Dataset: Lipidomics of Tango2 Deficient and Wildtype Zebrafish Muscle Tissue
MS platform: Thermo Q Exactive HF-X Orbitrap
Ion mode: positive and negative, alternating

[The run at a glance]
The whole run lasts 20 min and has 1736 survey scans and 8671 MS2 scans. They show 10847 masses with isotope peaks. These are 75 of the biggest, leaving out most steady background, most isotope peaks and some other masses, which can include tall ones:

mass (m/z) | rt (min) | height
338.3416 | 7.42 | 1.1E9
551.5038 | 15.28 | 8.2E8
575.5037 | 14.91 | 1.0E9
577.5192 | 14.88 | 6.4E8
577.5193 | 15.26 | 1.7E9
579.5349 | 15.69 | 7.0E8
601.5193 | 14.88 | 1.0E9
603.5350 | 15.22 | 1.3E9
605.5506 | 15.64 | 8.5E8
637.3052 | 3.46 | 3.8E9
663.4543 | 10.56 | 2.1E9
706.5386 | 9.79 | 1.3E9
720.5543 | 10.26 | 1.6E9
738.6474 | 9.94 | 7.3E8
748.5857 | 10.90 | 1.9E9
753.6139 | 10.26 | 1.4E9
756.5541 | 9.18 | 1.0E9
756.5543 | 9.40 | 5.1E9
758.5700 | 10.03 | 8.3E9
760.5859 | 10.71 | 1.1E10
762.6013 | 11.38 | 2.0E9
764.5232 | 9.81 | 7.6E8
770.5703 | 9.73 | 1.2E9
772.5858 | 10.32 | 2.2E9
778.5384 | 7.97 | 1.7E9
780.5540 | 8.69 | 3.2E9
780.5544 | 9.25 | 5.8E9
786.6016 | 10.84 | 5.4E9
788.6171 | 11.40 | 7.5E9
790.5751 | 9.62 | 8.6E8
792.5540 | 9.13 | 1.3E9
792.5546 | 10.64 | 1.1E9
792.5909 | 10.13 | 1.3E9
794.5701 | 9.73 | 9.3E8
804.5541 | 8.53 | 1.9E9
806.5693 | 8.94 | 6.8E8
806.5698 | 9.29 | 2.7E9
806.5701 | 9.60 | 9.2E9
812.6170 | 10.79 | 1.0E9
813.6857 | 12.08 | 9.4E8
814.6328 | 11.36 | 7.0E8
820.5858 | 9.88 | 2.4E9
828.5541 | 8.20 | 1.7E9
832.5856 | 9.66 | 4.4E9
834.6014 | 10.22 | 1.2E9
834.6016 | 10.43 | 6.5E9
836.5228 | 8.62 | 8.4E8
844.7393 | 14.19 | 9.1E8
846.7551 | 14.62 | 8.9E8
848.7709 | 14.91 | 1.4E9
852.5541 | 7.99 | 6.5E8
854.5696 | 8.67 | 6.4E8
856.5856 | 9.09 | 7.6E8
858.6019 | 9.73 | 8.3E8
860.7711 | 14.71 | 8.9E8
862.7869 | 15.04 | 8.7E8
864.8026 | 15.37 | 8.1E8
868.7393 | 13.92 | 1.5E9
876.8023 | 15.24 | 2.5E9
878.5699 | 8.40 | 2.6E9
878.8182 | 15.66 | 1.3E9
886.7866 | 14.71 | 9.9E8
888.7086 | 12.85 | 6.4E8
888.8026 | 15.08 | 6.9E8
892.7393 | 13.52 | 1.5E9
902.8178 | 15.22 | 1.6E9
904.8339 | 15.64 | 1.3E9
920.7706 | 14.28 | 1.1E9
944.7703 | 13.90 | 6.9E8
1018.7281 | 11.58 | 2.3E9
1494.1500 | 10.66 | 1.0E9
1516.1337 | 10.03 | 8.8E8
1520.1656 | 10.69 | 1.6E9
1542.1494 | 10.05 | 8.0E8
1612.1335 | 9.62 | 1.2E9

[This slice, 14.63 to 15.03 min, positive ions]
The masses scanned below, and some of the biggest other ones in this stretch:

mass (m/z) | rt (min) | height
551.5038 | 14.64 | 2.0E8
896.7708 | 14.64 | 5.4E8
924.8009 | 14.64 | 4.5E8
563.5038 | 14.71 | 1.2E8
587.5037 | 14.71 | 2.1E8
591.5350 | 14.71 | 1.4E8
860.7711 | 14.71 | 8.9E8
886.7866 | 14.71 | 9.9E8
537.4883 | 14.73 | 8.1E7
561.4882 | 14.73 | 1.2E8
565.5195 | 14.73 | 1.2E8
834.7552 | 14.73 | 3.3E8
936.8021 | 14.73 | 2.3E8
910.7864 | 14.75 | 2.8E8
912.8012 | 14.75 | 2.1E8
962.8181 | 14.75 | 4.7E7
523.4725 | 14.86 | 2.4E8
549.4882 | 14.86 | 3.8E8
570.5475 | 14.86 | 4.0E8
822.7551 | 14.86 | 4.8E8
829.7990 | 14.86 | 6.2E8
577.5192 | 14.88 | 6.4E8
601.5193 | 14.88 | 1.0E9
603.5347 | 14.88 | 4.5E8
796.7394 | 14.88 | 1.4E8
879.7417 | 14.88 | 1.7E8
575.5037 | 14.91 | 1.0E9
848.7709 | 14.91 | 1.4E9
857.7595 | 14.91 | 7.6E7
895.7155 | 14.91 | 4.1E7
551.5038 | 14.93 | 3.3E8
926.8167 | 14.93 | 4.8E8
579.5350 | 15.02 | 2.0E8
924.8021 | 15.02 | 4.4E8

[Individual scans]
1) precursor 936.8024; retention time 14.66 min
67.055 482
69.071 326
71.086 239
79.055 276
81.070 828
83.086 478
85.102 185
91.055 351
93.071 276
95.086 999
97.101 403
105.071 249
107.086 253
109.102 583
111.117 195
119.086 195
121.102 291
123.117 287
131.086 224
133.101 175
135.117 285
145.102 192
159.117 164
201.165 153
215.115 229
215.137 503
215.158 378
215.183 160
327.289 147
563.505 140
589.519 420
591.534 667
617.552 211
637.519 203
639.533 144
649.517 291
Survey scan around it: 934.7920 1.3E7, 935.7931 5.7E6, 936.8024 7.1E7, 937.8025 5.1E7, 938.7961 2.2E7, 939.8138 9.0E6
[M+NH4]+ of TG 57:7, C60H102O6 (rule-based lipid annotation).
Peak formulas, by exact mass: 637.519 = C42H69O4+ | 617.552 = C40H73O4+ | 589.519 = C38H69O4+ | 563.505 = C36H67O4+ | 201.165 = C15H21+ | 159.117 = C12H15+ | 145.102 = C11H13+ | 135.117 = C10H15+ | 133.101 = C10H13+ | 131.086 = C10H11+ | 123.117 = C9H15+ | 121.102 = C9H13+ | 119.086 = C9H11+ | 111.117 = C8H15+ | 109.102 = C8H13+ | 107.086 = C8H11+ | 105.071 = C8H9+ | 97.101 = C7H13+ | 95.086 = C7H11+ | 93.071 = C7H9+ | 91.055 = C7H7+ | 85.102 = C6H13+ | 83.086 = C6H11+ | 81.070 = C6H9+ | 79.055 = C6H7+ | 71.086 = C5H11+ | 69.071 = C5H9+ | 67.055 = C5H7+

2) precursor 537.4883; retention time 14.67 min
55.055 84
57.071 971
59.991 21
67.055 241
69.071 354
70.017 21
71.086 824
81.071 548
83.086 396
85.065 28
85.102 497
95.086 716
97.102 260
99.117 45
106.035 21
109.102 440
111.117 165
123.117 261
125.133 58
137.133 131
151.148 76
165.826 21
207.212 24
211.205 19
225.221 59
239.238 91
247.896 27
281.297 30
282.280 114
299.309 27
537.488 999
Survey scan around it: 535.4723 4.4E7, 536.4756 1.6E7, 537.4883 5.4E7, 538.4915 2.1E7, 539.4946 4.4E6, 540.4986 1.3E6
The ion is C34H65O4+. Class: Glycerolipids.
Peak formulas, by exact mass: 537.488 = C34H65O4+ precursor | 239.238 = C16H31O+ | 151.148 = C11H19+ | 137.133 = C10H17+ | 125.133 = C9H17+ | 123.117 = C9H15+ | 111.117 = C8H15+ | 109.102 = C8H13+ | 99.117 = C7H15+ | 97.102 = C7H13+ | 95.086 = C7H11+ | 85.102 = C6H13+ | 83.086 = C6H11+ | 81.071 = C6H9+ | 71.086 = C5H11+ | 69.071 = C5H9+ | 67.055 = C5H7+ | 57.071 = C4H9+ | 55.055 = C4H7+

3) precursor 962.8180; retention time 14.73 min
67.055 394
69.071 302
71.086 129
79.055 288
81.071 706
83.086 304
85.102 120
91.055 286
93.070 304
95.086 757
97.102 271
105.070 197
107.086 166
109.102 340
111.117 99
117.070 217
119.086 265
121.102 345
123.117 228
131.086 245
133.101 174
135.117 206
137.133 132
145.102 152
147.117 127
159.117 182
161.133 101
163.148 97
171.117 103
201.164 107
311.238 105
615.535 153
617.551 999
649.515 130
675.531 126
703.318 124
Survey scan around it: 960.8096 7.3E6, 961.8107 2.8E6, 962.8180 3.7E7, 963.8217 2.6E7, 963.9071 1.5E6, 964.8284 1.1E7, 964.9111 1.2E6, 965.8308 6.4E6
Likely formula C62H104O6 ([M+NH4]+, ion C62H108NO6+). Class: Glycerolipids.
Peak formulas, by exact mass: 617.551 = C40H73O4+ | 615.535 = C40H71O4+ | 311.238 = C22H31O+ | 201.164 = C15H21+ | 171.117 = C13H15+ | 163.148 = C12H19+ | 161.133 = C12H17+ | 159.117 = C12H15+ | 147.117 = C11H15+ | 145.102 = C11H13+ | 137.133 = C10H17+ | 135.117 = C10H15+ | 133.101 = C10H13+ | 131.086 = C10H11+ | 123.117 = C9H15+ | 121.102 = C9H13+ | 119.086 = C9H11+ | 117.070 = C9H9+ | 111.117 = C8H15+ | 109.102 = C8H13+ | 107.086 = C8H11+ | 105.070 = C8H9+ | 97.102 = C7H13+ | 95.086 = C7H11+ | 93.070 = C7H9+ | 91.055 = C7H7+ | 85.102 = C6H13+ | 83.086 = C6H11+ | 81.071 = C6H9+ | 79.055 = C6H7+ | 71.086 = C5H11+ | 69.071 = C5H9+ | 67.055 = C5H7+

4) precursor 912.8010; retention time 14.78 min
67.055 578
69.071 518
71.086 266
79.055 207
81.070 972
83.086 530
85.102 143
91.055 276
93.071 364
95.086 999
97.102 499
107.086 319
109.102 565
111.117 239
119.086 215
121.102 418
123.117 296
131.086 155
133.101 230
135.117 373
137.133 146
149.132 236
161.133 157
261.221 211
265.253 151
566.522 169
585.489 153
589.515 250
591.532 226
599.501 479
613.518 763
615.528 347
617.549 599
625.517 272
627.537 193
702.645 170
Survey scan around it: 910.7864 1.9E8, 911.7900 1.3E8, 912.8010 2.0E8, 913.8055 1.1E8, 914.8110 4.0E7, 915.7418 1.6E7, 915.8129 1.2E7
triacylglycerol; TG 55:5; C58H102O6; [M+NH4]+.
Peak formulas, by exact mass: 702.645 = C45H84NO4+ | 627.537 = C41H71O4+ | 585.489 = C38H65O4+ | 265.253 = C18H33O+ | 161.133 = C12H17+ | 137.133 = C10H17+ | 135.117 = C10H15+ | 133.101 = C10H13+ | 131.086 = C10H11+ | 123.117 = C9H15+ | 121.102 = C9H13+ | 119.086 = C9H11+ | 111.117 = C8H15+ | 109.102 = C8H13+ | 107.086 = C8H11+ | 97.102 = C7H13+ | 95.086 = C7H11+ | 93.071 = C7H9+ | 91.055 = C7H7+ | 85.102 = C6H13+ | 83.086 = C6H11+ | 81.070 = C6H9+ | 79.055 = C6H7+ | 71.086 = C5H11+ | 69.071 = C5H9+ | 67.055 = C5H7+

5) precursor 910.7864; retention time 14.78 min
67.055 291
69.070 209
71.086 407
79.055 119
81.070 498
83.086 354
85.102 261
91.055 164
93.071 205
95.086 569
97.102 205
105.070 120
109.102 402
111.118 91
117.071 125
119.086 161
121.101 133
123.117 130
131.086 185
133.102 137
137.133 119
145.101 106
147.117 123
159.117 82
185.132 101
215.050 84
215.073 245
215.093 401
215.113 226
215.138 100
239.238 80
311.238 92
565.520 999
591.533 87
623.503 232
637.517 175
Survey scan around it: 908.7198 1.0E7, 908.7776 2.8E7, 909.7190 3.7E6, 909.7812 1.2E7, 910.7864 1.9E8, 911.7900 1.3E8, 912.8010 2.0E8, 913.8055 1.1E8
Best ion formula, uncertain: C58H104NO6+.
Peak formulas, by exact mass: 623.503 = C41H67O4+ | 565.520 = C36H69O4+ | 311.238 = C22H31O+ | 239.238 = C16H31O+ | 215.093 = C10H15O5+ | 185.132 = C14H17+ | 159.117 = C12H15+ | 147.117 = C11H15+ | 145.101 = C11H13+ | 137.133 = C10H17+ | 133.102 = C10H13+ | 131.086 = C10H11+ | 123.117 = C9H15+ | 121.101 = C9H13+ | 119.086 = C9H11+ | 117.071 = C9H9+ | 111.118 = C8H15+ | 109.102 = C8H13+ | 105.070 = C8H9+ | 97.102 = C7H13+ | 95.086 = C7H11+ | 93.071 = C7H9+ | 91.055 = C7H7+ | 85.102 = C6H13+ | 83.086 = C6H11+ | 81.070 = C6H9+ | 79.055 = C6H7+ | 71.086 = C5H11+ | 69.070 = C5H9+ | 67.055 = C5H7+

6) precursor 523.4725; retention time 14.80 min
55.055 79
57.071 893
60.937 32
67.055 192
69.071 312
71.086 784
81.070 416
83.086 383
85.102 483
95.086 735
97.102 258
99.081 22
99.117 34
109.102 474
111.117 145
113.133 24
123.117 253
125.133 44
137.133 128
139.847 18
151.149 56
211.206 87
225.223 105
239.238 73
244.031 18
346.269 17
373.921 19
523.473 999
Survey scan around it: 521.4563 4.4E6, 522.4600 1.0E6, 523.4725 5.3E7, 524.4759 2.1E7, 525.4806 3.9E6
The ion is C33H63O4+. Class: Glycerolipids.
Peak formulas, by exact mass: 523.473 = C33H63O4+ precursor | 239.238 = C16H31O+ | 225.223 = C15H29O+ | 211.206 = C14H27O+ | 151.149 = C11H19+ | 137.133 = C10H17+ | 125.133 = C9H17+ | 123.117 = C9H15+ | 111.117 = C8H15+ | 109.102 = C8H13+ | 97.102 = C7H13+ | 95.086 = C7H11+ | 85.102 = C6H13+ | 83.086 = C6H11+ | 81.070 = C6H9+ | 71.086 = C5H11+ | 69.071 = C5H9+ | 67.055 = C5H7+ | 57.071 = C4H9+ | 55.055 = C4H7+

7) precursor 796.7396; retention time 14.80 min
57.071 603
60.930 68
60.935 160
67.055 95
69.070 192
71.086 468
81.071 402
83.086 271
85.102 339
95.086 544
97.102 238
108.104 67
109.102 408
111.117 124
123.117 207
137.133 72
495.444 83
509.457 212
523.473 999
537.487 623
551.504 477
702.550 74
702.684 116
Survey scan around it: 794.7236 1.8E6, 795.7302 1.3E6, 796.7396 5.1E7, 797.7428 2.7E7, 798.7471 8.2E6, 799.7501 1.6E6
triacylglycerol; TG 46:0; C49H94O6; [M+NH4]+. Only the total of carbons and double bonds is known.
Peak formulas, by exact mass: 551.504 = C35H67O4+ | 523.473 = C33H63O4+ | 509.457 = C32H61O4+ | 495.444 = C31H59O4+ | 137.133 = C10H17+ | 123.117 = C9H15+ | 111.117 = C8H15+ | 109.102 = C8H13+ | 97.102 = C7H13+ | 95.086 = C7H11+ | 85.102 = C6H13+ | 83.086 = C6H11+ | 81.071 = C6H9+ | 71.086 = C5H11+ | 69.070 = C5H9+ | 67.055 = C5H7+ | 57.071 = C4H9+

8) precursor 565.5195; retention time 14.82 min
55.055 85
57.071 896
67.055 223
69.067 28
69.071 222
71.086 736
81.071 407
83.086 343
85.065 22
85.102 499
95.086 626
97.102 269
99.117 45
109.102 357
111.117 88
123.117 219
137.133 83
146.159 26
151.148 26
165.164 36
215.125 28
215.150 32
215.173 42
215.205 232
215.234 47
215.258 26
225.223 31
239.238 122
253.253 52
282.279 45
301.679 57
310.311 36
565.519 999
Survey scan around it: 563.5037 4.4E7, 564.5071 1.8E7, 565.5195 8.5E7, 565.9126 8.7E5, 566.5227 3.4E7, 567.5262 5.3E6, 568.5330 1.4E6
Elutes with scan 5, whose fragments include this mass, so it may be a piece formed before the scan. Going by this scan only: The ion is C36H69O4+. Class: Glycerolipids.
Peak formulas, by exact mass: 565.519 = C36H69O4+ precursor | 253.253 = C17H33O+ | 239.238 = C16H31O+ | 165.164 = C12H21+ | 137.133 = C10H17+ | 123.117 = C9H15+ | 111.117 = C8H15+ | 109.102 = C8H13+ | 99.117 = C7H15+ | 97.102 = C7H13+ | 95.086 = C7H11+ | 85.102 = C6H13+ | 83.086 = C6H11+ | 81.071 = C6H9+ | 71.086 = C5H11+ | 69.071 = C5H9+ | 67.055 = C5H7+ | 57.071 = C4H9+ | 55.055 = C4H7+

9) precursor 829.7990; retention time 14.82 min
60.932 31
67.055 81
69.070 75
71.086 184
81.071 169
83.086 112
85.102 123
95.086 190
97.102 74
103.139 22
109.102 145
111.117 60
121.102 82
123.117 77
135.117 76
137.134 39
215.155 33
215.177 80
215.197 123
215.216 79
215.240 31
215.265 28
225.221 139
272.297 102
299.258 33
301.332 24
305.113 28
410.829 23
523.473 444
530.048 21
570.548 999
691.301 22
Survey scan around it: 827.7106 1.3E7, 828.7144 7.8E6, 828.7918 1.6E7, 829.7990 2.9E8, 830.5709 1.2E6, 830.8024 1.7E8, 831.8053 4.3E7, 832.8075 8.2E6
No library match. No formula scored well. Fragments with one fitting formula: 135.117 C10H15+, 123.117 C9H15+, 121.102 C9H13+, 111.117 C8H15+, 109.102 C8H13+, 97.102 C7H13+, 95.086 C7H11+, 85.102 C6H13+, 83.086 C6H11+, 81.071 C6H9+, 71.086 C5H11+, 69.070 C5H9+, 67.055 C5H7+.

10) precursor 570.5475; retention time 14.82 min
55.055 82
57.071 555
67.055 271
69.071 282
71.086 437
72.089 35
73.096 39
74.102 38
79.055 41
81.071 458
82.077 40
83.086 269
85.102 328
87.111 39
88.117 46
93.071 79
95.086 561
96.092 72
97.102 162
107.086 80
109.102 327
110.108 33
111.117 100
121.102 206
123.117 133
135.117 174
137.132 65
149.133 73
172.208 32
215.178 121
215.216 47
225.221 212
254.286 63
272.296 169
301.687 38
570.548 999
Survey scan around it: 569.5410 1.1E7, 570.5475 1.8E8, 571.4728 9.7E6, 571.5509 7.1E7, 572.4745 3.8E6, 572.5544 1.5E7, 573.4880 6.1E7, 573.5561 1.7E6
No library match. Formula candidates: C35H72NO4+ 0.83. Assuming C35H72NO4+: fragment formulas: 272.296 C17H38NO+, 254.286 C17H36N+, 225.221 C15H29O+, 149.133 C11H17+, 137.132 C10H17+, 135.117 C10H15+, 123.117 C9H15+, 121.102 C9H13+, 111.117 C8H15+, 109.102 C8H13+, 107.086 C8H11+, 97.102 C7H13+, 95.086 C7H11+, 93.071 C7H9+, 85.102 C6H13+, 83.086 C6H11+, 81.071 C6H9+, 79.055 C6H7+, 71.086 C5H11+, 69.071 C5H9+, 67.055 C5H7+, 57.071 C4H9+, 55.055 C4H7+.

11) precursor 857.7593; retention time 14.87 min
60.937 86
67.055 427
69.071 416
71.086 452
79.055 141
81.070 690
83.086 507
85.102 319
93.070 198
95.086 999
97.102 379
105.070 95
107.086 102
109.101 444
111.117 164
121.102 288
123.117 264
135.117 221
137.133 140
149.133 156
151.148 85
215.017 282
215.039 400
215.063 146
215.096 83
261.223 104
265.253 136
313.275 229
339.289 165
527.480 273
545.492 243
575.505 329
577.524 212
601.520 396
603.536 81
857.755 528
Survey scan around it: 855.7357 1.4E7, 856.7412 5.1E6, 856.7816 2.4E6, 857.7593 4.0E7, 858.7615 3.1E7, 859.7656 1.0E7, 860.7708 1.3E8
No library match. No formula scored well. Fragments with one fitting formula: 151.148 C11H19+, 149.133 C11H17+, 137.133 C10H17+, 135.117 C10H15+, 123.117 C9H15+, 121.102 C9H13+, 111.117 C8H15+, 109.101 C8H13+, 107.086 C8H11+, 105.070 C8H9+, 97.102 C7H13+, 95.086 C7H11+, 93.070 C7H9+, 85.102 C6H13+, 83.086 C6H11+, 81.070 C6H9+, 79.055 C6H7+, 71.086 C5H11+, 69.071 C5H9+, 67.055 C5H7+.

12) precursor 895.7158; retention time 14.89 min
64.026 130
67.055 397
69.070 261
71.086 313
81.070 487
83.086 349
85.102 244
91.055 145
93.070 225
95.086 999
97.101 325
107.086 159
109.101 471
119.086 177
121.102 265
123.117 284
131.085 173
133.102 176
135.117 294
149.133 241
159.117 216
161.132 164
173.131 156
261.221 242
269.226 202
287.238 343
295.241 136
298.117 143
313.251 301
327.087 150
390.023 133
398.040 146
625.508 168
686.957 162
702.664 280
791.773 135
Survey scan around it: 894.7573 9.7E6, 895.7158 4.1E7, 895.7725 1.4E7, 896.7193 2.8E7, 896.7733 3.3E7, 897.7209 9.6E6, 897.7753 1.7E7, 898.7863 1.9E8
Best ion formula, uncertain: C55H100KO6+.
Peak formulas, by exact mass: 295.241 = C17H36KO+ | 287.238 = C20H31O+ | 269.226 = C20H29+ | 159.117 = C12H15+ | 149.133 = C11H17+ | 135.117 = C10H15+ | 133.102 = C10H13+ | 123.117 = C9H15+ | 121.102 = C9H13+ | 119.086 = C9H11+ | 109.101 = C8H13+ | 107.086 = C8H11+ | 97.101 = C7H13+ | 95.086 = C7H11+ | 93.070 = C7H9+ | 91.055 = C7H7+ | 85.102 = C6H13+ | 83.086 = C6H11+ | 81.070 = C6H9+ | 71.086 = C5H11+ | 69.070 = C5H9+ | 67.055 = C5H7+

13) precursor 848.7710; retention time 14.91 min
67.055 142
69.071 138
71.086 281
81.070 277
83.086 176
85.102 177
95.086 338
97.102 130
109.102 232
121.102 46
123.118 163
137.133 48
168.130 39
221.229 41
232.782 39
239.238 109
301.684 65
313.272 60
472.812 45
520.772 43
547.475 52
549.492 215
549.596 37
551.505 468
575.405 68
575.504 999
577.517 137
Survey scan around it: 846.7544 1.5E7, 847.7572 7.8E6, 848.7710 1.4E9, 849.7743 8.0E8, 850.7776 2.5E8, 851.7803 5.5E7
[M+NH4]+ of TG 50:2, C53H98O6 (rule-based lipid annotation).
Peak formulas, by exact mass: 575.504 = C37H67O4+ | 551.505 = C35H67O4+ | 549.492 = C35H65O4+ | 547.475 = C35H63O4+ | 239.238 = C16H31O+ | 137.133 = C10H17+ | 123.118 = C9H15+ | 121.102 = C9H13+ | 109.102 = C8H13+ | 97.102 = C7H13+ | 95.086 = C7H11+ | 85.102 = C6H13+ | 83.086 = C6H11+ | 81.070 = C6H9+ | 71.086 = C5H11+ | 69.071 = C5H9+ | 67.055 = C5H7+

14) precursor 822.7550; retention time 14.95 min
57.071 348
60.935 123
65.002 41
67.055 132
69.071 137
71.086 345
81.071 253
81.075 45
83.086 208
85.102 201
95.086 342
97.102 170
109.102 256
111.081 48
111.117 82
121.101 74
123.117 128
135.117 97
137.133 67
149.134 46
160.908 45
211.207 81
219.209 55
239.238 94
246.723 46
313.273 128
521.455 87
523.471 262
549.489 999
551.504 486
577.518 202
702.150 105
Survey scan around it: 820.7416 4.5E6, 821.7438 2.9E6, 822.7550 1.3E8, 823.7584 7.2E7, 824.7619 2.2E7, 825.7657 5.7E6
Level 3: TG 48:1 | C51H96O6 | [M+NH4]+.
Peak formulas, by exact mass: 551.504 = C35H67O4+ | 549.489 = C35H65O4+ | 239.238 = C16H31O+ | 211.207 = C14H27O+ | 149.134 = C11H17+ | 137.133 = C10H17+ | 135.117 = C10H15+ | 123.117 = C9H15+ | 121.101 = C9H13+ | 111.117 = C8H15+ | 111.081 = C7H11O+ | 109.102 = C8H13+ | 97.102 = C7H13+ | 95.086 = C7H11+ | 85.102 = C6H13+ | 83.086 = C6H11+ | 81.071 = C6H9+ | 71.086 = C5H11+ | 69.071 = C5H9+ | 67.055 = C5H7+ | 65.002 = C4HO+ | 57.071 = C4H9+

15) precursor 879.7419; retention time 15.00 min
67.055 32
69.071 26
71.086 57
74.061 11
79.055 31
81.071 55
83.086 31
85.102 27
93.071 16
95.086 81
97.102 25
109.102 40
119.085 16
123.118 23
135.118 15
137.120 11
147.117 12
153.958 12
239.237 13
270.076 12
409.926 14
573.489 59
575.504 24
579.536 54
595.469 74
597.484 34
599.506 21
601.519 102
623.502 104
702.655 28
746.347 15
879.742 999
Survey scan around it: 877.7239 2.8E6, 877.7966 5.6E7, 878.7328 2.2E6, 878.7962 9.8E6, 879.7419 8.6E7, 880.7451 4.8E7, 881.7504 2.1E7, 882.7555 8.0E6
Elutes with scan 12, and together they fit one molecule, C55H100O6, as [M+K]+ there and [M+Na]+ here. The ion is then C55H100NaO6+.
Peak formulas, by exact mass: 879.742 = C55H100NaO6+ precursor | 623.502 = C39H68NaO4+ | 599.506 = C39H67O4+ | 147.117 = C11H15+ | 135.118 = C10H15+ | 123.118 = C9H15+ | 119.085 = C9H11+ | 109.102 = C8H13+ | 97.102 = C7H13+ | 95.086 = C7H11+ | 93.071 = C7H9+ | 85.102 = C6H13+ | 83.086 = C6H11+ | 81.071 = C6H9+ | 79.055 = C6H7+ | 71.086 = C5H11+ | 69.071 = C5H9+ | 67.055 = C5H7+

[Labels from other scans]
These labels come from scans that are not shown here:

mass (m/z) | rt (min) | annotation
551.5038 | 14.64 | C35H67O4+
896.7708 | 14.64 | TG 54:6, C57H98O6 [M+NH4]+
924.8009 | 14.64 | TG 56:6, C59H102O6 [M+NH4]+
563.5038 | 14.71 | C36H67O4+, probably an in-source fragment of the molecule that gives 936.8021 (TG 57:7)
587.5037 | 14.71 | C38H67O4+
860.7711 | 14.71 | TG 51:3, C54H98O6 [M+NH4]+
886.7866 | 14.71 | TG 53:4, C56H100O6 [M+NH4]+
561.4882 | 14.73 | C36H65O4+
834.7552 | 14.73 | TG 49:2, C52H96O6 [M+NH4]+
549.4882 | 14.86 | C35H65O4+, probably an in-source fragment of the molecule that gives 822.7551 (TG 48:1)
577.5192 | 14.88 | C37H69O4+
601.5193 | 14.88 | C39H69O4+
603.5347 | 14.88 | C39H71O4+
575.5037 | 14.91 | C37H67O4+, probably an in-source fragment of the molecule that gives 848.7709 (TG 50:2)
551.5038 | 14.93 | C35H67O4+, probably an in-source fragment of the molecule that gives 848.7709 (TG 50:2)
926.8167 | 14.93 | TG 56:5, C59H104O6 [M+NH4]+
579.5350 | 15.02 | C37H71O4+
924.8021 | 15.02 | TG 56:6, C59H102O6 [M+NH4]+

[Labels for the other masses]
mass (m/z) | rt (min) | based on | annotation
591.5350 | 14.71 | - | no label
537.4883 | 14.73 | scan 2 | C34H65O4+
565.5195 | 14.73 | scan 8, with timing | C36H69O4+, probably an in-source fragment of the molecule that gives 910.7864 (tentatively C58H104NO6+)
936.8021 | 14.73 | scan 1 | TG 57:7, C60H102O6 [M+NH4]+
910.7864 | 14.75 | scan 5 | tentatively C58H104NO6+
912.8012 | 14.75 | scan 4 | TG 55:5, C58H102O6 [M+NH4]+
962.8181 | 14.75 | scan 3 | probably C62H104O6 [M+NH4]+
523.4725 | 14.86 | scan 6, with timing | C33H63O4+, probably an in-source fragment of the molecule that gives 796.7394 (TG 46:0)
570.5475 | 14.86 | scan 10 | no label
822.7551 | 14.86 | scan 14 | TG 48:1, C51H96O6 [M+NH4]+
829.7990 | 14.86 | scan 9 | no label
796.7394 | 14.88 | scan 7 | TG 46:0, C49H94O6 [M+NH4]+
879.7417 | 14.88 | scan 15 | probably C55H100O6 [M+Na]+
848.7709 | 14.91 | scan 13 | TG 50:2, C53H98O6 [M+NH4]+
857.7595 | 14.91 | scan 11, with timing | probably [M+H]+ of the molecule that gives 879.7417 (C55H100O6)
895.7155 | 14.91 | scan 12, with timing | probably [M+K]+ of the molecule that gives 879.7417 (C55H100O6)

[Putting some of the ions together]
- At 14.73 min, 2 masses probably come from one molecule, TG 57:7 (C60H102O6): 936.8021 [M+NH4]+ and 563.5038 fragment.
- At 14.86 min, 2 masses probably come from one molecule, TG 48:1 (C51H96O6): 822.7551 [M+NH4]+ and 549.4882 fragment.
- At 14.88 min, 2 masses probably come from one molecule, TG 46:0 (C49H94O6): 796.7394 [M+NH4]+ and 523.4725 fragment.
- At 14.88 min, 3 masses probably come from one molecule, C55H100O6: 879.7417 [M+Na]+, 857.7595 [M+H]+ and 895.7155 [M+K]+.
- At 14.91 min, 3 masses probably come from one molecule, TG 50:2 (C53H98O6): 848.7709 [M+NH4]+, 551.5038 fragment and 575.5037 fragment.